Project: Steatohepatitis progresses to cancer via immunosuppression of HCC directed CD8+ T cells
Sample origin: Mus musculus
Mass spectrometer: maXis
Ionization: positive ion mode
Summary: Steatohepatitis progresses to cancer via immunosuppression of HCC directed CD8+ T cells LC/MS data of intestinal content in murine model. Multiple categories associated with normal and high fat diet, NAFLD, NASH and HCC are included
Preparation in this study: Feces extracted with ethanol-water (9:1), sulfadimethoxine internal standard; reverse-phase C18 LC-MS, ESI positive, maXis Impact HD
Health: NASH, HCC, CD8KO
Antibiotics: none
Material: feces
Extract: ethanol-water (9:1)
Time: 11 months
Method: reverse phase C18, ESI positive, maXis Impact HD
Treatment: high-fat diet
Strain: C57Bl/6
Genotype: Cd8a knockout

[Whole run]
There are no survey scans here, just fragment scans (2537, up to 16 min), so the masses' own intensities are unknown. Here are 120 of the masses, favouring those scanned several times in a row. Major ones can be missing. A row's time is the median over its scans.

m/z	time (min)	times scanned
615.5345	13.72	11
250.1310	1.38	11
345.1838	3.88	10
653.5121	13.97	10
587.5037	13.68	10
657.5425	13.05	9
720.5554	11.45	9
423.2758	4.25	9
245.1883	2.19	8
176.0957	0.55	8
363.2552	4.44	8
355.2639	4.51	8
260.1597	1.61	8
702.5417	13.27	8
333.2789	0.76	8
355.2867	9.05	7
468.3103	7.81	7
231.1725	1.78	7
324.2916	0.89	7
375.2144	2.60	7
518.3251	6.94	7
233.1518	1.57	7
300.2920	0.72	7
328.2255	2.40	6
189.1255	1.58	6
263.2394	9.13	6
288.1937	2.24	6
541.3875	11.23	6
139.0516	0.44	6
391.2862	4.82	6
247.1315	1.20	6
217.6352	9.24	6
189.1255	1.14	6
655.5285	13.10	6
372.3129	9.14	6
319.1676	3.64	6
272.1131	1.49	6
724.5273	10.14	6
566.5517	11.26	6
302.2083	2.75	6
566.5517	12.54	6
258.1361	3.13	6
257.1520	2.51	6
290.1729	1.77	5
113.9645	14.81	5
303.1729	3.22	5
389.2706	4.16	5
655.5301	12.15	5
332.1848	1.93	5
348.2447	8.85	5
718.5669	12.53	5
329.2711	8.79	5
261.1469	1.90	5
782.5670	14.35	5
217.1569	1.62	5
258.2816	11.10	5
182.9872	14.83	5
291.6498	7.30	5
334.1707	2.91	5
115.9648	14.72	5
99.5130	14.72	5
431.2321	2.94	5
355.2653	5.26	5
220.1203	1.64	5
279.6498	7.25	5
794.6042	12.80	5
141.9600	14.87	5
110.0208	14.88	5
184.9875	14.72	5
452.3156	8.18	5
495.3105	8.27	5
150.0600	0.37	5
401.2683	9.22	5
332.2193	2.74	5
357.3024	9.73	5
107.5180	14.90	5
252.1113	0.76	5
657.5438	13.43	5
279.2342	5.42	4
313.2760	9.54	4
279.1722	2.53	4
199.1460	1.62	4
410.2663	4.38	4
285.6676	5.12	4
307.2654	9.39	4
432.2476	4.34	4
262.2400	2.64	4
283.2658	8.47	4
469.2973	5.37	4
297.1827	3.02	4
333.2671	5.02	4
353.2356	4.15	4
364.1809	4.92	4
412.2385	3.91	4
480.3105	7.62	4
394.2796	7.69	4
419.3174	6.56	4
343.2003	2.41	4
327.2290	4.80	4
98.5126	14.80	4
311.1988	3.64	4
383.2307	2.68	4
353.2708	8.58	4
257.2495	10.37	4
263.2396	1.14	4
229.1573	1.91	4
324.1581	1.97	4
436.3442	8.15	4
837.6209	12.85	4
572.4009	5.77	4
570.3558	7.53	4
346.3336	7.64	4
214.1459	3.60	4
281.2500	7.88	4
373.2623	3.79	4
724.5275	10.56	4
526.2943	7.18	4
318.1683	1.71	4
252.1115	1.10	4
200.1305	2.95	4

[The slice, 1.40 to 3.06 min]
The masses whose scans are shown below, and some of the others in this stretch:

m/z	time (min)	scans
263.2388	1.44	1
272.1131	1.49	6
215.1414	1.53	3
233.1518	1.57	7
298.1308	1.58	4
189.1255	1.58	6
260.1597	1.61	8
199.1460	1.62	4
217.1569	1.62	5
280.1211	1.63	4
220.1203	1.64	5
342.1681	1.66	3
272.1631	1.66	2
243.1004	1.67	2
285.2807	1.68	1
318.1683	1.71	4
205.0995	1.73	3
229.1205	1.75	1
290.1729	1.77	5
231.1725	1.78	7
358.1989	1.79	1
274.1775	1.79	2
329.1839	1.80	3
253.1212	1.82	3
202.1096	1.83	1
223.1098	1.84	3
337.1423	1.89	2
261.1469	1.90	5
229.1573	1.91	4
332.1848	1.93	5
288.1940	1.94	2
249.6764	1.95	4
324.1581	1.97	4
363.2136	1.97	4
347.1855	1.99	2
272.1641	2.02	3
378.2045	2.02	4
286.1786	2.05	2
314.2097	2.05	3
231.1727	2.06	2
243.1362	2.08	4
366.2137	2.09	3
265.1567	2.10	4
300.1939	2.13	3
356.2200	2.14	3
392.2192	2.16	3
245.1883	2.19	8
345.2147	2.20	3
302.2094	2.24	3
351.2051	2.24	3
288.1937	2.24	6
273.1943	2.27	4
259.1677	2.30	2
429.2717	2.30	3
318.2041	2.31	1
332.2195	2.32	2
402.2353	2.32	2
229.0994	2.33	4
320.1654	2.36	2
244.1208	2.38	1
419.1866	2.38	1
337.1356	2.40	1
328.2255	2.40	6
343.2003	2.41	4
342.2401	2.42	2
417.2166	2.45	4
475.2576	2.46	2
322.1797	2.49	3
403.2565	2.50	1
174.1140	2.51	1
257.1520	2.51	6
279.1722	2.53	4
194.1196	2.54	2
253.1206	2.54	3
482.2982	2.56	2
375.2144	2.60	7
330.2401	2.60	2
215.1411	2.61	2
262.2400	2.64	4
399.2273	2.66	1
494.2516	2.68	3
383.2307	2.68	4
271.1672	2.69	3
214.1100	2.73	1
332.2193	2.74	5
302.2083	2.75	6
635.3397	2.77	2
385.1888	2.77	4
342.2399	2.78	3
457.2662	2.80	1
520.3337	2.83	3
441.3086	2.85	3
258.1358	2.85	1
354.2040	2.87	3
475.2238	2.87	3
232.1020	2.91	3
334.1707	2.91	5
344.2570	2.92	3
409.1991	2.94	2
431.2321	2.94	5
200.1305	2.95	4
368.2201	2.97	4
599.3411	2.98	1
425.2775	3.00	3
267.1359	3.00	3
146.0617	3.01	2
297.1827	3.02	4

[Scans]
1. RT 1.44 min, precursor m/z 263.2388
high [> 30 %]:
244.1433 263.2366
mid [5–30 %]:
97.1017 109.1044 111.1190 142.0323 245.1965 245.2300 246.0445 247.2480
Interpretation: Neutral losses: H2O to 245.2300. Fragments with one fitting formula: 97.1017 C7H13+.

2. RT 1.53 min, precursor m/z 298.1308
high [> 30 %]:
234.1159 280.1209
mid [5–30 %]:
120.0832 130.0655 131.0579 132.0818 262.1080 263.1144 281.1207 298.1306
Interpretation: Ion C14H20NO6+, likely [M+H]+ of C14H19NO6; structure open. Likely class: Carboxylic acids and derivatives.
Chance of each structure for C14H19NO6 [M+H]+: O=C(O)C(Cc1ccccc1)NCC1(O)OCC(O)C1O: 0.24; O=C(O)C(Cc1ccccc1)NCC(=O)C(O)C(O)CO: 0.19; none of these: 0.57
Peaks: m/z 298.1306 precursor; m/z 280.1209 C14H18NO5+ (loss of H2O); m/z 262.1080 C14H16NO4+ (loss of 2 H2O); m/z 132.0818 C9H10N+ (loss of C5H10O6); m/z 130.0655 C9H8N+ (loss of C5H12O6)

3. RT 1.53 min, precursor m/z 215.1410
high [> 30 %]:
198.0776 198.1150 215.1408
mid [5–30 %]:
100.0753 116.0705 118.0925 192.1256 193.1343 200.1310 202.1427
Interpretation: Composition C10H19N2O3+; not identified further. A better scan would help confirm this.

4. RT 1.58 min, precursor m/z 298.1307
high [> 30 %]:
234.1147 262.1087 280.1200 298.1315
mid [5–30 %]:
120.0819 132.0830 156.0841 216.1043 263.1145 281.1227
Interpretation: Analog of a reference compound (O=CC(NC(Cc1ccccc1)C(=O)O)C(O)C(O)C(O)CO); mass difference -30.0106, -CH2O. So [M+H]+ of C14H19NO6. The formula is firmer than the structure.
Peaks: m/z 298.1315 precursor; m/z 280.1200 C14H18NO5+ (loss of H2O); m/z 262.1087 C14H16NO4+ (loss of 2 H2O); m/z 234.1147 C13H16NO3+ (loss of CH2O2 + H2O); m/z 216.1043 C13H14NO2+; m/z 120.0819 C8H10N+ (loss of C6H10O6)

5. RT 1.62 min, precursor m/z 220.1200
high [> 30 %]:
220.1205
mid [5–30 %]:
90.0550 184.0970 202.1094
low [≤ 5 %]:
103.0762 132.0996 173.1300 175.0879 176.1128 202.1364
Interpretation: Composition C9H18NO5+; not identified further.
Chance of each structure for C9H17NO5 [M+H]+: pantothenic acid, CC(C)(CO)C(O)C(=O)NCCC(=O)O: 0.39; Hyacinthacine c4, CC1C(O)C(O)C2C(O)C(O)C(CO)N12: 0.04; none of these: 0.57
Peaks: m/z 220.1205 precursor; m/z 202.1094 C9H16NO4+ (loss of H2O); m/z 184.0970 C9H14NO3+ (loss of 2 H2O); m/z 103.0762 C5H11O2+ (loss of C4H7NO3); m/z 90.0550 C3H8NO2+ (loss of C6H10O3)

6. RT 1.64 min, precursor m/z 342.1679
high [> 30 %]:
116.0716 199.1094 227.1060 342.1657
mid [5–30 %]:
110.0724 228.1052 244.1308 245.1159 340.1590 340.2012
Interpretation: Ion C15H24N3O6+, likely [M+H]+ of C15H23N3O6; structure open.
Chance of each structure for C15H23N3O6 [M+H]+: Pro-Glu-Pro, O=C(O)CCC(NC(=O)C1CCCN1)C(=O)N1CCCC1C(=O)O: 0.24; none of these: 0.76
Peaks: m/z 342.1657 precursor; m/z 245.1159 C10H17N2O5+ (loss of C5H7NO); m/z 244.1308 C10H18N3O4+ (loss of C5H6O2); m/z 199.1094 C9H15N2O3+ (loss of C6H9NO3); m/z 116.0716 C5H10NO2+; m/z 110.0724 C5H8N3+

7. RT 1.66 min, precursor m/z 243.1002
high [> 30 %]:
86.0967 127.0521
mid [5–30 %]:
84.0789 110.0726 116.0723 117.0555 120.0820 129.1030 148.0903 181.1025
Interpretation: Ion C10H15N2O5+, likely [M+H]+ of C10H14N2O5; structure open. A better scan would help confirm this.
Peaks: m/z 129.1030 C6H13N2O+ (loss of C4H2O4); m/z 127.0521 C5H7N2O2+ (loss of C5H8O3); m/z 120.0820 C8H10N+ (loss of C2H5NO5); m/z 117.0555 C5H9O3+ (loss of C5H6N2O2); m/z 116.0723 C5H10NO2+ (loss of C5H5NO3); m/z 86.0967 C5H12N+ (loss of C5H3NO5)

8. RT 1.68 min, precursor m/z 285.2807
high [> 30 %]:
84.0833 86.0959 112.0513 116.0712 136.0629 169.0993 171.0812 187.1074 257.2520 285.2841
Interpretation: No confident match or formula.

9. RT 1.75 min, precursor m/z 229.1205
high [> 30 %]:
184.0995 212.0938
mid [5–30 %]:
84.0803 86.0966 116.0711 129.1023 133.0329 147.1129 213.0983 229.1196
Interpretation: Ion C10H17N2O4+, likely [M+H]+ of C10H16N2O4; structure open. Likely class: Carboxylic acids and derivatives.
Chance of each structure for C10H16N2O4 [M+H]+: NC(=O)CCCC(=O)N1CCCC1C(=O)O (in silico): 0.22; CC(CC(N)=O)C(=O)N1CCCC1C(=O)O: 0.05; none of these: 0.73
Peaks: m/z 229.1196 precursor; m/z 212.0938 C10H14NO4+ (loss of NH3); m/z 147.1129 C6H15N2O2+ (loss of C4H2O2); m/z 129.1023 C6H13N2O+ (loss of C4H4O3); m/z 116.0711 C5H10NO2+ (loss of C5H7NO2); m/z 86.0966 C5H12N+ (loss of C5H5NO4); m/z 84.0803 C5H10N+ (loss of C5H7NO4)

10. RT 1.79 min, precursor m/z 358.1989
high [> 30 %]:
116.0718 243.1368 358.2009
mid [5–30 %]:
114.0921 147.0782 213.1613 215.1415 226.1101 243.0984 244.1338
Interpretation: Ion C16H28N3O6+, likely [M+H]+ of C16H27N3O6; structure open.
Peaks: m/z 358.2009 precursor; m/z 244.1338 C15H18NO2+; m/z 243.1368 C11H19N2O4+ (loss of C5H9NO2); m/z 243.0984 C10H15N2O5+ (loss of C6H13NO); m/z 226.1101 C11H16NO4+ (loss of C5H12N2O2); m/z 215.1415 C10H19N2O3+ (loss of C6H9NO3); m/z 213.1613 C11H21N2O2+ (loss of C5H7NO4); m/z 147.0782 C5H11N2O3+; m/z 116.0718 C5H10NO2+; m/z 114.0921 C6H12NO+

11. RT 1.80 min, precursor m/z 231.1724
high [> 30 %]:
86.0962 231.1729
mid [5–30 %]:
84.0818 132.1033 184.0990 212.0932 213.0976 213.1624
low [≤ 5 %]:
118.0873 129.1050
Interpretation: Ion C11H23N2O3+, likely [M+H]+ of C11H22N2O3; structure open. Likely class: Carboxylic acids and derivatives.
Peaks: m/z 231.1729 precursor; m/z 213.1624 C11H21N2O2+ (loss of H2O); m/z 132.1033 C6H14NO2+ (loss of C5H9NO); m/z 118.0873 C5H12NO2+ (loss of C6H11NO); m/z 86.0962 C5H12N+ (loss of C6H11NO3); m/z 84.0818 C5H10N+ (loss of C6H13NO3)

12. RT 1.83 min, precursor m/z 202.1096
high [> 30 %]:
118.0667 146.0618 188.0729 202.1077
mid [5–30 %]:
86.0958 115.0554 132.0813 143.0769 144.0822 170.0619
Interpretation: Tentative composition C9H16NO4+. This spectrum alone may not be enough to confirm it. Much of the strong signal is not assigned to this ion.

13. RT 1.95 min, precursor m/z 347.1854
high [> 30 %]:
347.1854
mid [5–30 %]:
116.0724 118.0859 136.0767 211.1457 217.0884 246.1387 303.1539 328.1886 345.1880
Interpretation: Tentative composition C15H27N2O7+. This spectrum alone may not be enough to confirm it.
Peaks: m/z 347.1854 precursor; m/z 303.1539 C13H23N2O6+ (loss of C2H4O); m/z 217.0884 C13H13O3+; m/z 211.1457 C11H19N2O2+ (loss of C4H8O5); m/z 136.0767 C8H10NO+; m/z 118.0859 C5H12NO2+; m/z 116.0724 C5H10NO2+

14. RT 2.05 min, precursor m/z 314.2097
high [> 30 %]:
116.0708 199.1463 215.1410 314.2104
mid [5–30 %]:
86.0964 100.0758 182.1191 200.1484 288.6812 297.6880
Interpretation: Ion C15H28N3O4+, likely [M+H]+ of C15H27N3O4; structure open.
Peaks: m/z 314.2104 precursor; m/z 215.1410 C10H19N2O3+ (loss of C5H9NO); m/z 199.1463 C10H19N2O2+ (loss of C5H9NO2); m/z 182.1191 C10H16NO2+ (loss of C5H12N2O2); m/z 116.0708 C5H10NO2+ (loss of C10H18N2O2); m/z 100.0758 C5H10NO+; m/z 86.0964 C5H12N+

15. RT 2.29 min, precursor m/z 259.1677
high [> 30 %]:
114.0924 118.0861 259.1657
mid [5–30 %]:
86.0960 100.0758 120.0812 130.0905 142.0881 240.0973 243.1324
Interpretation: Ion C12H23N2O4+, likely [M+H]+ of C12H22N2O4; structure open. A better scan would help confirm this.
Peaks: m/z 259.1657 precursor; m/z 142.0881 C7H12NO2+ (loss of C5H11NO2); m/z 120.0812 C8H10N+; m/z 118.0861 C5H12NO2+ (loss of C7H11NO2); m/z 114.0924 C6H12NO+ (loss of C6H11NO3); m/z 100.0758 C5H10NO+ (loss of C7H13NO3); m/z 86.0960 C5H12N+ (loss of C7H11NO4)

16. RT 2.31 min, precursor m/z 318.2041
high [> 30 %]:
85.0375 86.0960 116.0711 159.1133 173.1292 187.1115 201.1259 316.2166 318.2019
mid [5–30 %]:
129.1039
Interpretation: Ion C14H28N3O5+, likely [M+H]+ of C14H27N3O5; structure open. Likely class: Carboxylic acids and derivatives.
Peaks: m/z 318.2019 precursor; m/z 201.1259 C9H17N2O3+ (loss of C5H11NO2); m/z 187.1115 C13H15O+; m/z 173.1292 C8H17N2O2+ (loss of C6H11NO3); m/z 159.1133 C7H15N2O2+ (loss of C7H13NO3); m/z 129.1039 C6H13N2O+ (loss of C8H15NO4); m/z 116.0711 C5H10NO2+; m/z 86.0960 C5H12N+

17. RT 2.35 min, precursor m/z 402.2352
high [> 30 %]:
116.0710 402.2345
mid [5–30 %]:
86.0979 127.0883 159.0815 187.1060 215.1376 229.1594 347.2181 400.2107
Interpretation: Fragments with one fitting formula: 127.0883 C6H11N2O+, 116.0710 C5H10NO2+, 86.0979 C5H12N+. Candidate ion formulas, none certain: C17H32N5O6+, score 0.11.

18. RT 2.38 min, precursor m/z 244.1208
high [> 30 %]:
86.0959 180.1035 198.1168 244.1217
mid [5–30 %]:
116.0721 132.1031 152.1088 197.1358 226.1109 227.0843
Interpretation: Neutral losses: H2O to 226.1109, CH2O2 to 198.1168, CH2O2 + H2O to 180.1035. Fragments with one fitting formula: 152.1088 C9H14NO+, 116.0721 C5H10NO2+, 86.0959 C5H12N+.

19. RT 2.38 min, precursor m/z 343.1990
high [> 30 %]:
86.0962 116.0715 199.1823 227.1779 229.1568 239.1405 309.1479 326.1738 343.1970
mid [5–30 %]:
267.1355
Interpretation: Ion C15H27N4O5+, likely [M+H]+ of C15H26N4O5; structure open.
Peaks: m/z 343.1970 precursor; m/z 326.1738 C15H24N3O5+ (loss of NH3); m/z 267.1355 C13H19N2O4+ (loss of C2H8N2O); m/z 239.1405 C12H19N2O3+ (loss of C3H8N2O2); m/z 229.1568 C11H21N2O3+ (loss of C4H6N2O2); m/z 227.1779 C12H23N2O2+ (loss of C3H4N2O3); m/z 199.1823 C11H23N2O+ (loss of C4H4N2O4); m/z 116.0715 C5H10NO2+; m/z 86.0962 C5H12N+

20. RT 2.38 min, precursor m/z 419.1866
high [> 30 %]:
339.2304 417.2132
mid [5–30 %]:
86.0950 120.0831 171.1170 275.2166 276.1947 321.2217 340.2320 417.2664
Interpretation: Neutral losses: SO3 to 339.2304.

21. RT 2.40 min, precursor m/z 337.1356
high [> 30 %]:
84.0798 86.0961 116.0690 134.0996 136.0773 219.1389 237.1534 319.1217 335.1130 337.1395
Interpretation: Fragments with one fitting formula: 136.0773 C8H10NO+, 86.0961 C5H12N+, 84.0798 C5H10N+.

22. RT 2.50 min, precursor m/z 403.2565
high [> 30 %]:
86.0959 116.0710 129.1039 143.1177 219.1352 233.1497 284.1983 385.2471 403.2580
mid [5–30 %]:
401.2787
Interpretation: Tentative composition C18H35N4O6+. Another ion of the same compound would help confirm this.
Peaks: m/z 403.2580 precursor; m/z 385.2471 C18H33N4O5+ (loss of H2O); m/z 284.1983 C14H26N3O3+ (loss of C4H9NO3); m/z 233.1497 C10H21N2O4+ (loss of C8H14N2O2); m/z 219.1352 C9H19N2O4+ (loss of C9H16N2O2); m/z 143.1177 C7H15N2O+; m/z 129.1039 C6H13N2O+; m/z 116.0710 C5H10NO2+; m/z 86.0959 C5H12N+

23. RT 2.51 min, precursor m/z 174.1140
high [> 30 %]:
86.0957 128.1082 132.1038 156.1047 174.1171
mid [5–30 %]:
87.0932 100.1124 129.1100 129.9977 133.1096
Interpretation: Level 2: N-acetyl-l-leucine | C8H15NO3 | [M+H]+ | CC(=O)NC(CC(C)C)C(=O)O No standard was run, so an isomer is possible. Belongs to Organic acids and derivatives / Carboxylic acids and derivatives.
Peaks: m/z 132.1038 C6H14NO2+ (loss of C2H2O); m/z 128.1082 C7H14NO+ (loss of CH2O2); m/z 86.0957 C5H12N+ (loss of C3H4O3)

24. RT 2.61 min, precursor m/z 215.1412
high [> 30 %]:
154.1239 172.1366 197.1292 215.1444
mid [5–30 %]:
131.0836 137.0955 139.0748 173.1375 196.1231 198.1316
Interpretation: Tentative composition C10H19N2O3+.
Peaks: m/z 197.1292 C10H17N2O2+ (loss of H2O); m/z 154.1239 C9H16NO+ (loss of CH3NO2); m/z 139.0748 C8H11O2+ (loss of C2H8N2O); m/z 137.0955 C9H13O+ (loss of CH6N2O2)

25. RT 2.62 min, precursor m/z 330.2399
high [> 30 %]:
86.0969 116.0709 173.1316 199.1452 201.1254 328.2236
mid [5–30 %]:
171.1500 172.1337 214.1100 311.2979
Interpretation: Ion C16H32N3O4+, likely [M+H]+ of C16H31N3O4; structure open.
Peaks: m/z 214.1100 C10H16NO4+ (loss of C6H16N2); m/z 201.1254 C9H17N2O3+ (loss of C7H15NO); m/z 199.1452 C10H19N2O2+ (loss of C6H13NO2); m/z 172.1337 C9H18NO2+ (loss of C7H14N2O2); m/z 171.1500 C9H19N2O+ (loss of C7H13NO3); m/z 116.0709 C5H10NO2+; m/z 86.0969 C5H12N+

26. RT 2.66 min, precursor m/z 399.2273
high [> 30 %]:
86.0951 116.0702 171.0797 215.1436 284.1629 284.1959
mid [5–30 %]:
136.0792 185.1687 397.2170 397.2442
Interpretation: Fragments with one fitting formula: 116.0702 C5H10NO2+.

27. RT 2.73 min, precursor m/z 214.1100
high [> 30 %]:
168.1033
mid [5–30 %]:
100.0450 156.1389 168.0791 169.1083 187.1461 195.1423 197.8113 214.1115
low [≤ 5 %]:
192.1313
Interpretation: Ion C10H16NO4+, likely [M+H]+ of C10H15NO4; structure open. Likely class: Carboxylic acids and derivatives. A better scan would help confirm this.
Peaks: m/z 168.1033 C9H14NO2+ (loss of CH2O2)

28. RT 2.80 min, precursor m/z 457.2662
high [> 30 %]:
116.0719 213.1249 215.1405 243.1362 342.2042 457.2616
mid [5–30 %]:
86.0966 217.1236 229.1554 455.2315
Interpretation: Ion C21H37N4O7+, likely [M+H]+ of C21H36N4O7; structure open. Likely class: Carboxylic acids and derivatives.
Chance of each structure for C21H36N4O7 [M+H]+: CC(C)CC(NC(=O)C(N)CCC(=O)O)C(=O)NC(C(=O)N1CCCC1C(=O)O)C(C)C (in silico): 0.07; CCC(C)C(NC(=O)C(N)CCC(=O)O)C(=O)NC(C(=O)N1CCCC1C(=O)O)C(C)C (in silico): 0.06; none of these: 0.87
Peaks: m/z 342.2042 C16H28N3O5+ (loss of C5H9NO2); m/z 243.1362 C11H19N2O4+; m/z 229.1554 C11H21N2O3+; m/z 217.1236 C14H17O2+; m/z 215.1405 C10H19N2O3+; m/z 213.1249 C10H17N2O3+; m/z 116.0719 C5H10NO2+; m/z 86.0966 C5H12N+

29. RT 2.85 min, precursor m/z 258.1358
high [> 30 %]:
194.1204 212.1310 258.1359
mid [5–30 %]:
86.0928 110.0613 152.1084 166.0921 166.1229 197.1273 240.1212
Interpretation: Tentative composition C12H20NO5+.

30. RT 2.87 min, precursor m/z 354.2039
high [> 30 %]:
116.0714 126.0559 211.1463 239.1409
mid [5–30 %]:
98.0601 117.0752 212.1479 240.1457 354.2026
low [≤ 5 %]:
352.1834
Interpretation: Ion C17H28N3O5+, likely [M+H]+ of C17H27N3O5; structure open. Likely class: Carboxylic acids and derivatives.
Chance of each structure for C17H27N3O5 [M+H]+: CCC(C)C(NC(=O)C1CCCN1C=O)C(=O)N1CCCC1C(=O)O (in silico): 0.12; CC(C)CC(NC(=O)C1CCCN1C=O)C(=O)N1CCCC1C(=O)O (in silico): 0.06; none of these: 0.82
Peaks: m/z 354.2026 precursor; m/z 239.1409 C12H19N2O3+ (loss of C5H9NO2); m/z 211.1463 C11H19N2O2+ (loss of C6H9NO3); m/z 126.0559 C6H8NO2+; m/z 116.0714 C5H10NO2+; m/z 98.0601 C5H8NO+

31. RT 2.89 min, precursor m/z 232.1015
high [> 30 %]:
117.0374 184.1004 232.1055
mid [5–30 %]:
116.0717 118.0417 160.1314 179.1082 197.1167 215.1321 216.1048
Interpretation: Fragments with one fitting formula: 116.0717 C5H10NO2+.

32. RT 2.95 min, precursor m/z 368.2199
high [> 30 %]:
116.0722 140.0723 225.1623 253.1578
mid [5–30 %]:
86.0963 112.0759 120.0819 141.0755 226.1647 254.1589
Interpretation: Ion C18H30N3O5+, likely [M+H]+ of C18H29N3O5; structure open. Likely class: Polypeptides.
Chance of each structure for C18H29N3O5 [M+H]+: CCC(C)C(NC(=O)C1CCCN1C(C)=O)C(=O)N1CCCC1C(=O)O (in silico): 0.09; CC(=O)N1CCCC1C(=O)NC(CC(C)C)C(=O)N1CCCC1C(=O)O (in silico): 0.08; none of these: 0.83
Peaks: m/z 225.1623 C12H21N2O2+ (loss of C6H9NO3); m/z 140.0723 C7H10NO2+; m/z 120.0819 C8H10N+; m/z 116.0722 C5H10NO2+; m/z 112.0759 C6H10NO+; m/z 86.0963 C5H12N+

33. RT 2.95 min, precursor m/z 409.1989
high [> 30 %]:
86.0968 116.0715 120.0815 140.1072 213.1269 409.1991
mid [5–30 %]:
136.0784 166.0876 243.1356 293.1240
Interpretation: Fragments with one fitting formula: 120.0815 C8H10N+, 116.0715 C5H10NO2+, 86.0968 C5H12N+.

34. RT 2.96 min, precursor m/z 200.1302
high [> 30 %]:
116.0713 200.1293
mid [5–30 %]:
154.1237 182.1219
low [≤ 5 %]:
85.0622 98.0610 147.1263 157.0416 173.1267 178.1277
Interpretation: Ion C10H18NO3+, likely [M+H]+ of C10H17NO3; structure open. A better scan would help confirm this.
Peaks: m/z 200.1293 precursor; m/z 154.1237 C9H16NO+ (loss of CH2O2); m/z 116.0713 C5H10NO2+ (loss of C5H8O); m/z 98.0610 C5H8NO+ (loss of C5H10O2)

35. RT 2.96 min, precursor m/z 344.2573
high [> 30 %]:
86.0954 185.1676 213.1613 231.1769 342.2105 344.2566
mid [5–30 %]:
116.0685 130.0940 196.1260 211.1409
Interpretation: Composition C17H34N3O4+; not identified further. A better scan would help confirm this.

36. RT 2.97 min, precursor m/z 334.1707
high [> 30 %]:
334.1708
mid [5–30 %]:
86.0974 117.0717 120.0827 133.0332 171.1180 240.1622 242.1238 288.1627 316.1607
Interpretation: Ion C15H28NO5S+, likely [M+H]+ of C15H27NO5S; structure open. Likely class: Carboxylic acids and derivatives. A better scan would help confirm this.
Chance of each structure for C15H27NO5S [M+H]+: CSCCC(NC(=O)CCCCCCCCC(=O)O)C(=O)O (in silico): 0.13; none of these: 0.87
Peaks: m/z 334.1708 precursor; m/z 316.1607 C15H26NO4S+ (loss of H2O); m/z 288.1627 C14H26NO3S+ (loss of CH2O2); m/z 242.1238 C12H20NO2S+ (loss of C3H8O3); m/z 240.1622 C13H22NO3+ (loss of C2H6O2S); m/z 171.1180 C13H15+; m/z 133.0332 C5H9O2S+; m/z 120.0827 C8H10N+; m/z 117.0717 C9H9+; m/z 86.0974 C5H12N+

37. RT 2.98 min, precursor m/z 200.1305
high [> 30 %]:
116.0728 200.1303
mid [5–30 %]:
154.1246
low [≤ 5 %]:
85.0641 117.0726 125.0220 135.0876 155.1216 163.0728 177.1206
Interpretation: Composition C10H18NO3+; not identified further. A better scan would help confirm this.

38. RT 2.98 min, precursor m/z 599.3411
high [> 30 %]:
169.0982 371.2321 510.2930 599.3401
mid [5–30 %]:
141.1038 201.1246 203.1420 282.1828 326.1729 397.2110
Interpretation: Ion C27H47N6O9+, likely [M+H]+ of C27H46N6O9; structure open. Likely class: Polypeptides.
Peaks: m/z 599.3401 precursor; m/z 510.2930 C24H40N5O7+ (loss of C3H7NO2); m/z 397.2110 C18H29N4O6+; m/z 326.1729 C15H24N3O5+; m/z 282.1828 C14H24N3O3+; m/z 201.1246 C9H17N2O3+; m/z 169.0982 C8H13N2O2+; m/z 141.1038 C7H13N2O+

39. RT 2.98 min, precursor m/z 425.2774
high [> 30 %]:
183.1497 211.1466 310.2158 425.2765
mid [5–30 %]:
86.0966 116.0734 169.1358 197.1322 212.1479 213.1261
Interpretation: Ion C21H37N4O5+, likely [M+H]+ of C21H36N4O5; structure open.
Chance of each structure for C21H36N4O5 [M+H]+: CC(C)CC(N)C(=O)N1CCCC1C(=O)NC(C(=O)N1CCCC1C(=O)O)C(C)C (in silico): 0.07; CCC(C)C(N)C(=O)N1CCCC1C(=O)NC(C(=O)N1CCCC1C(=O)O)C(C)C (in silico): 0.05; none of these: 0.88
Peaks: m/z 425.2765 precursor; m/z 310.2158 C16H28N3O3+ (loss of C5H9NO2); m/z 213.1261 C10H17N2O3+; m/z 211.1466 C11H19N2O2+; m/z 197.1322 C15H17+; m/z 183.1497 C10H19N2O+; m/z 169.1358 C9H17N2O+; m/z 86.0966 C5H12N+

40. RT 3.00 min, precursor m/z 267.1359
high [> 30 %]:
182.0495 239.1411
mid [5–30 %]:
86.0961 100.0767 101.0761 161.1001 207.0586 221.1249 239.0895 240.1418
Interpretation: Tentative composition C13H19N2O4+. This spectrum alone may not be enough to confirm it.
Chance of each structure for C13H18N2O4 [M+H]+: CC(=O)NC(CCCCn1cccc1C=O)C(=O)O (in silico): 0.10; none of these: 0.90
Peaks: m/z 239.1411 C12H19N2O3+ (loss of CO); m/z 100.0767 C5H10NO+ (loss of C8H9NO3); m/z 86.0961 C5H12N+ (loss of C8H7NO4)

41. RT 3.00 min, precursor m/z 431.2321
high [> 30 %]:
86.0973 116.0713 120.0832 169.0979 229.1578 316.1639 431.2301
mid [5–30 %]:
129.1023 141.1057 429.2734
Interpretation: Ion C22H31N4O5+, likely [M+H]+ of C22H30N4O5; structure open. Likely class: Polypeptides. A better scan would help confirm this.
Chance of each structure for C22H30N4O5 [M+H]+: CC(N)C(=O)N1CCCC1C(=O)NC(Cc1ccccc1)C(=O)N1CCCC1C(=O)O (in silico): 0.07; CC(NC(=O)C1CCCN1)C(=O)NC(Cc1ccccc1)C(=O)N1CCCC1C(=O)O (in silico): 0.03; none of these: 0.90
Peaks: m/z 431.2301 precursor; m/z 169.0979 C8H13N2O2+; m/z 129.1023 C6H13N2O+; m/z 116.0713 C5H10NO2+; m/z 86.0973 C5H12N+

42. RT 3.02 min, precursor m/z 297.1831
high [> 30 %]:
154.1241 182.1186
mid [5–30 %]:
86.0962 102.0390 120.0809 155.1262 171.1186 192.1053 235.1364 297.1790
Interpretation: Ion C15H25N2O4+, likely [M+H]+ of C15H24N2O4; structure open. A better scan would help confirm this.
Peaks: m/z 297.1790 precursor; m/z 182.1186 C10H16NO2+ (loss of C5H9NO2); m/z 171.1186 C13H15+; m/z 154.1241 C9H16NO+ (loss of C6H9NO3); m/z 120.0809 C8H10N+ (loss of C7H15NO4); m/z 86.0962 C5H12N+

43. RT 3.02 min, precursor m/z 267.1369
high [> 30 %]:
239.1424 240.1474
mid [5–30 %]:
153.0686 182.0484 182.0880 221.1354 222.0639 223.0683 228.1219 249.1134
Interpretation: Neutral losses: CO to 239.1424.

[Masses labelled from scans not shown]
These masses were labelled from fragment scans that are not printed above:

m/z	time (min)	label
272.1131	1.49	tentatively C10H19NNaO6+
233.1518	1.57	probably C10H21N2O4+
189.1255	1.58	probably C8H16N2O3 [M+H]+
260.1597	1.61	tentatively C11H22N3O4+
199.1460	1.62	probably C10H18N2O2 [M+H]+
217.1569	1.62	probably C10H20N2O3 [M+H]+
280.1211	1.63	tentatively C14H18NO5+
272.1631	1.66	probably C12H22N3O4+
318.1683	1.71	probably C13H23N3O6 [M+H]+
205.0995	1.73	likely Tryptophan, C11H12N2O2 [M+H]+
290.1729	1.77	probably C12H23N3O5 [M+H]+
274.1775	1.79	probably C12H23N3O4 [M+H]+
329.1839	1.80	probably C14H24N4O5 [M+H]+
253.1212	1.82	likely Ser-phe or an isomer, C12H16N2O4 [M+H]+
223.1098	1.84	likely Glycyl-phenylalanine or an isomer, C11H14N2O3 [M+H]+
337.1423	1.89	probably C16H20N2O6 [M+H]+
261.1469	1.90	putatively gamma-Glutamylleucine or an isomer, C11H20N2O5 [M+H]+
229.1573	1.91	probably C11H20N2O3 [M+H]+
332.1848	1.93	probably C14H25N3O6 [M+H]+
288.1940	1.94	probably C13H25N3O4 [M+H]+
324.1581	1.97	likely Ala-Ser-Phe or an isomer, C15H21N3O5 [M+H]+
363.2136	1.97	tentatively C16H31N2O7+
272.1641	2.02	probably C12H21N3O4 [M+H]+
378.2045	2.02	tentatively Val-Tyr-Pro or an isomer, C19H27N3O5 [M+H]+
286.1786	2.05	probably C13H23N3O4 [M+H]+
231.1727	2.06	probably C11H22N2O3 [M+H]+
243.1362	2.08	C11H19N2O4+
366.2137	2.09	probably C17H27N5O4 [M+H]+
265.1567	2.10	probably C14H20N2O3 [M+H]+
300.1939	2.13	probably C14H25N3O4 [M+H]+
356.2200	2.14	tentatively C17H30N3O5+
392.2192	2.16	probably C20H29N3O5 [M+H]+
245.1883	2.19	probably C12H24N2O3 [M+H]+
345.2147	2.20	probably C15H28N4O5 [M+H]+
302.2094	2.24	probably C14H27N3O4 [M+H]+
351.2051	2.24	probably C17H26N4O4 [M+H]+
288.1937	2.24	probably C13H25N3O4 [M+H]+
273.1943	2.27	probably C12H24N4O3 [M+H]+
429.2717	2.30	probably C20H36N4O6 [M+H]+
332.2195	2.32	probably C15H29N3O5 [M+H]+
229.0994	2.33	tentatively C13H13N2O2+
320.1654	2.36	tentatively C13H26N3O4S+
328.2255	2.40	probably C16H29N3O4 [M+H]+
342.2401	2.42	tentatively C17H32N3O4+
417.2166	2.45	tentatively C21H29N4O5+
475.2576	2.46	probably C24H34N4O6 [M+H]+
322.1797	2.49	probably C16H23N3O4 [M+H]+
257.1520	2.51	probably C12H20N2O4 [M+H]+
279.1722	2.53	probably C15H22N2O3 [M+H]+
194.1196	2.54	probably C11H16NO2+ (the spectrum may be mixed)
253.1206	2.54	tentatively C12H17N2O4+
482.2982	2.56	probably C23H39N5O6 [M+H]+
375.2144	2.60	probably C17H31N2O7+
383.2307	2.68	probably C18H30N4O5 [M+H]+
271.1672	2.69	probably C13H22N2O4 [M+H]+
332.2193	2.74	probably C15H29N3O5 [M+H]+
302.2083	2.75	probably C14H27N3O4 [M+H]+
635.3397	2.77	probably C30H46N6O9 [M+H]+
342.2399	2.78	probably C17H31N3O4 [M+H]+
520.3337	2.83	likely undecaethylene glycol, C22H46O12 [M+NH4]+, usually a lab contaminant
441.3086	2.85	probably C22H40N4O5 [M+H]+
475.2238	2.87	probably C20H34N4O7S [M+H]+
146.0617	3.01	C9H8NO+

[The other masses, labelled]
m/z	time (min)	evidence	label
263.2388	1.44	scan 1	unlabelled
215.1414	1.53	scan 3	probably C10H19N2O3+
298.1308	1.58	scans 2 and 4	probably C14H19NO6 [M+H]+
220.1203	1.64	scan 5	C9H18NO5+
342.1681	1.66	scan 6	probably C15H23N3O6 [M+H]+
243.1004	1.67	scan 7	probably C10H14N2O5 [M+H]+
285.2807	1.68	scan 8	unlabelled
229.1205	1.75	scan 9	probably C10H16N2O4 [M+H]+
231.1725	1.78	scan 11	probably C11H22N2O3 [M+H]+
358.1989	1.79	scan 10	probably C16H27N3O6 [M+H]+
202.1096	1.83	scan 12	tentatively C9H16NO4+ (the spectrum may be mixed)
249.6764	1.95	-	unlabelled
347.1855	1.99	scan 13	tentatively C15H27N2O7+
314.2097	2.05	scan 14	probably C15H27N3O4 [M+H]+
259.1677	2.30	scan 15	probably C12H22N2O4 [M+H]+
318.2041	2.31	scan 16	probably C14H27N3O5 [M+H]+
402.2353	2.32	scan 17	unlabelled
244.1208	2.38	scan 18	unlabelled
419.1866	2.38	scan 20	unlabelled
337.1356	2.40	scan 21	unlabelled
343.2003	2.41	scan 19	probably C15H26N4O5 [M+H]+
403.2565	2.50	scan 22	tentatively C18H35N4O6+
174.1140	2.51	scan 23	putatively N-acetyl-l-leucine or an isomer, C8H15NO3 [M+H]+
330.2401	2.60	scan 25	probably C16H31N3O4 [M+H]+
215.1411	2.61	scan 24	tentatively C10H19N2O3+
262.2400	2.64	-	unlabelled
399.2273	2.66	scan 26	unlabelled
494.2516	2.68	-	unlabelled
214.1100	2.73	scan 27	probably C10H15NO4 [M+H]+
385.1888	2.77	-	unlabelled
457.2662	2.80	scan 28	probably C21H36N4O7 [M+H]+
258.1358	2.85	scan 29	tentatively C12H20NO5+
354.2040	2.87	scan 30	probably C17H27N3O5 [M+H]+
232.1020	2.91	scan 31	unlabelled
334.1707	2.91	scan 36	probably C15H27NO5S [M+H]+
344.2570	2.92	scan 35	probably C17H34N3O4+
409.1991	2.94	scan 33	unlabelled
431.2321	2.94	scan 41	probably C22H30N4O5 [M+H]+
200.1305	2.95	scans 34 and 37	probably C10H17NO3 [M+H]+
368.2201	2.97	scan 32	probably C18H29N3O5 [M+H]+
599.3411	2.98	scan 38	probably C27H46N6O9 [M+H]+
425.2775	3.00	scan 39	probably C21H36N4O5 [M+H]+
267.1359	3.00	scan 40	tentatively C13H19N2O4+
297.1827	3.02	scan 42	probably C15H24N2O4 [M+H]+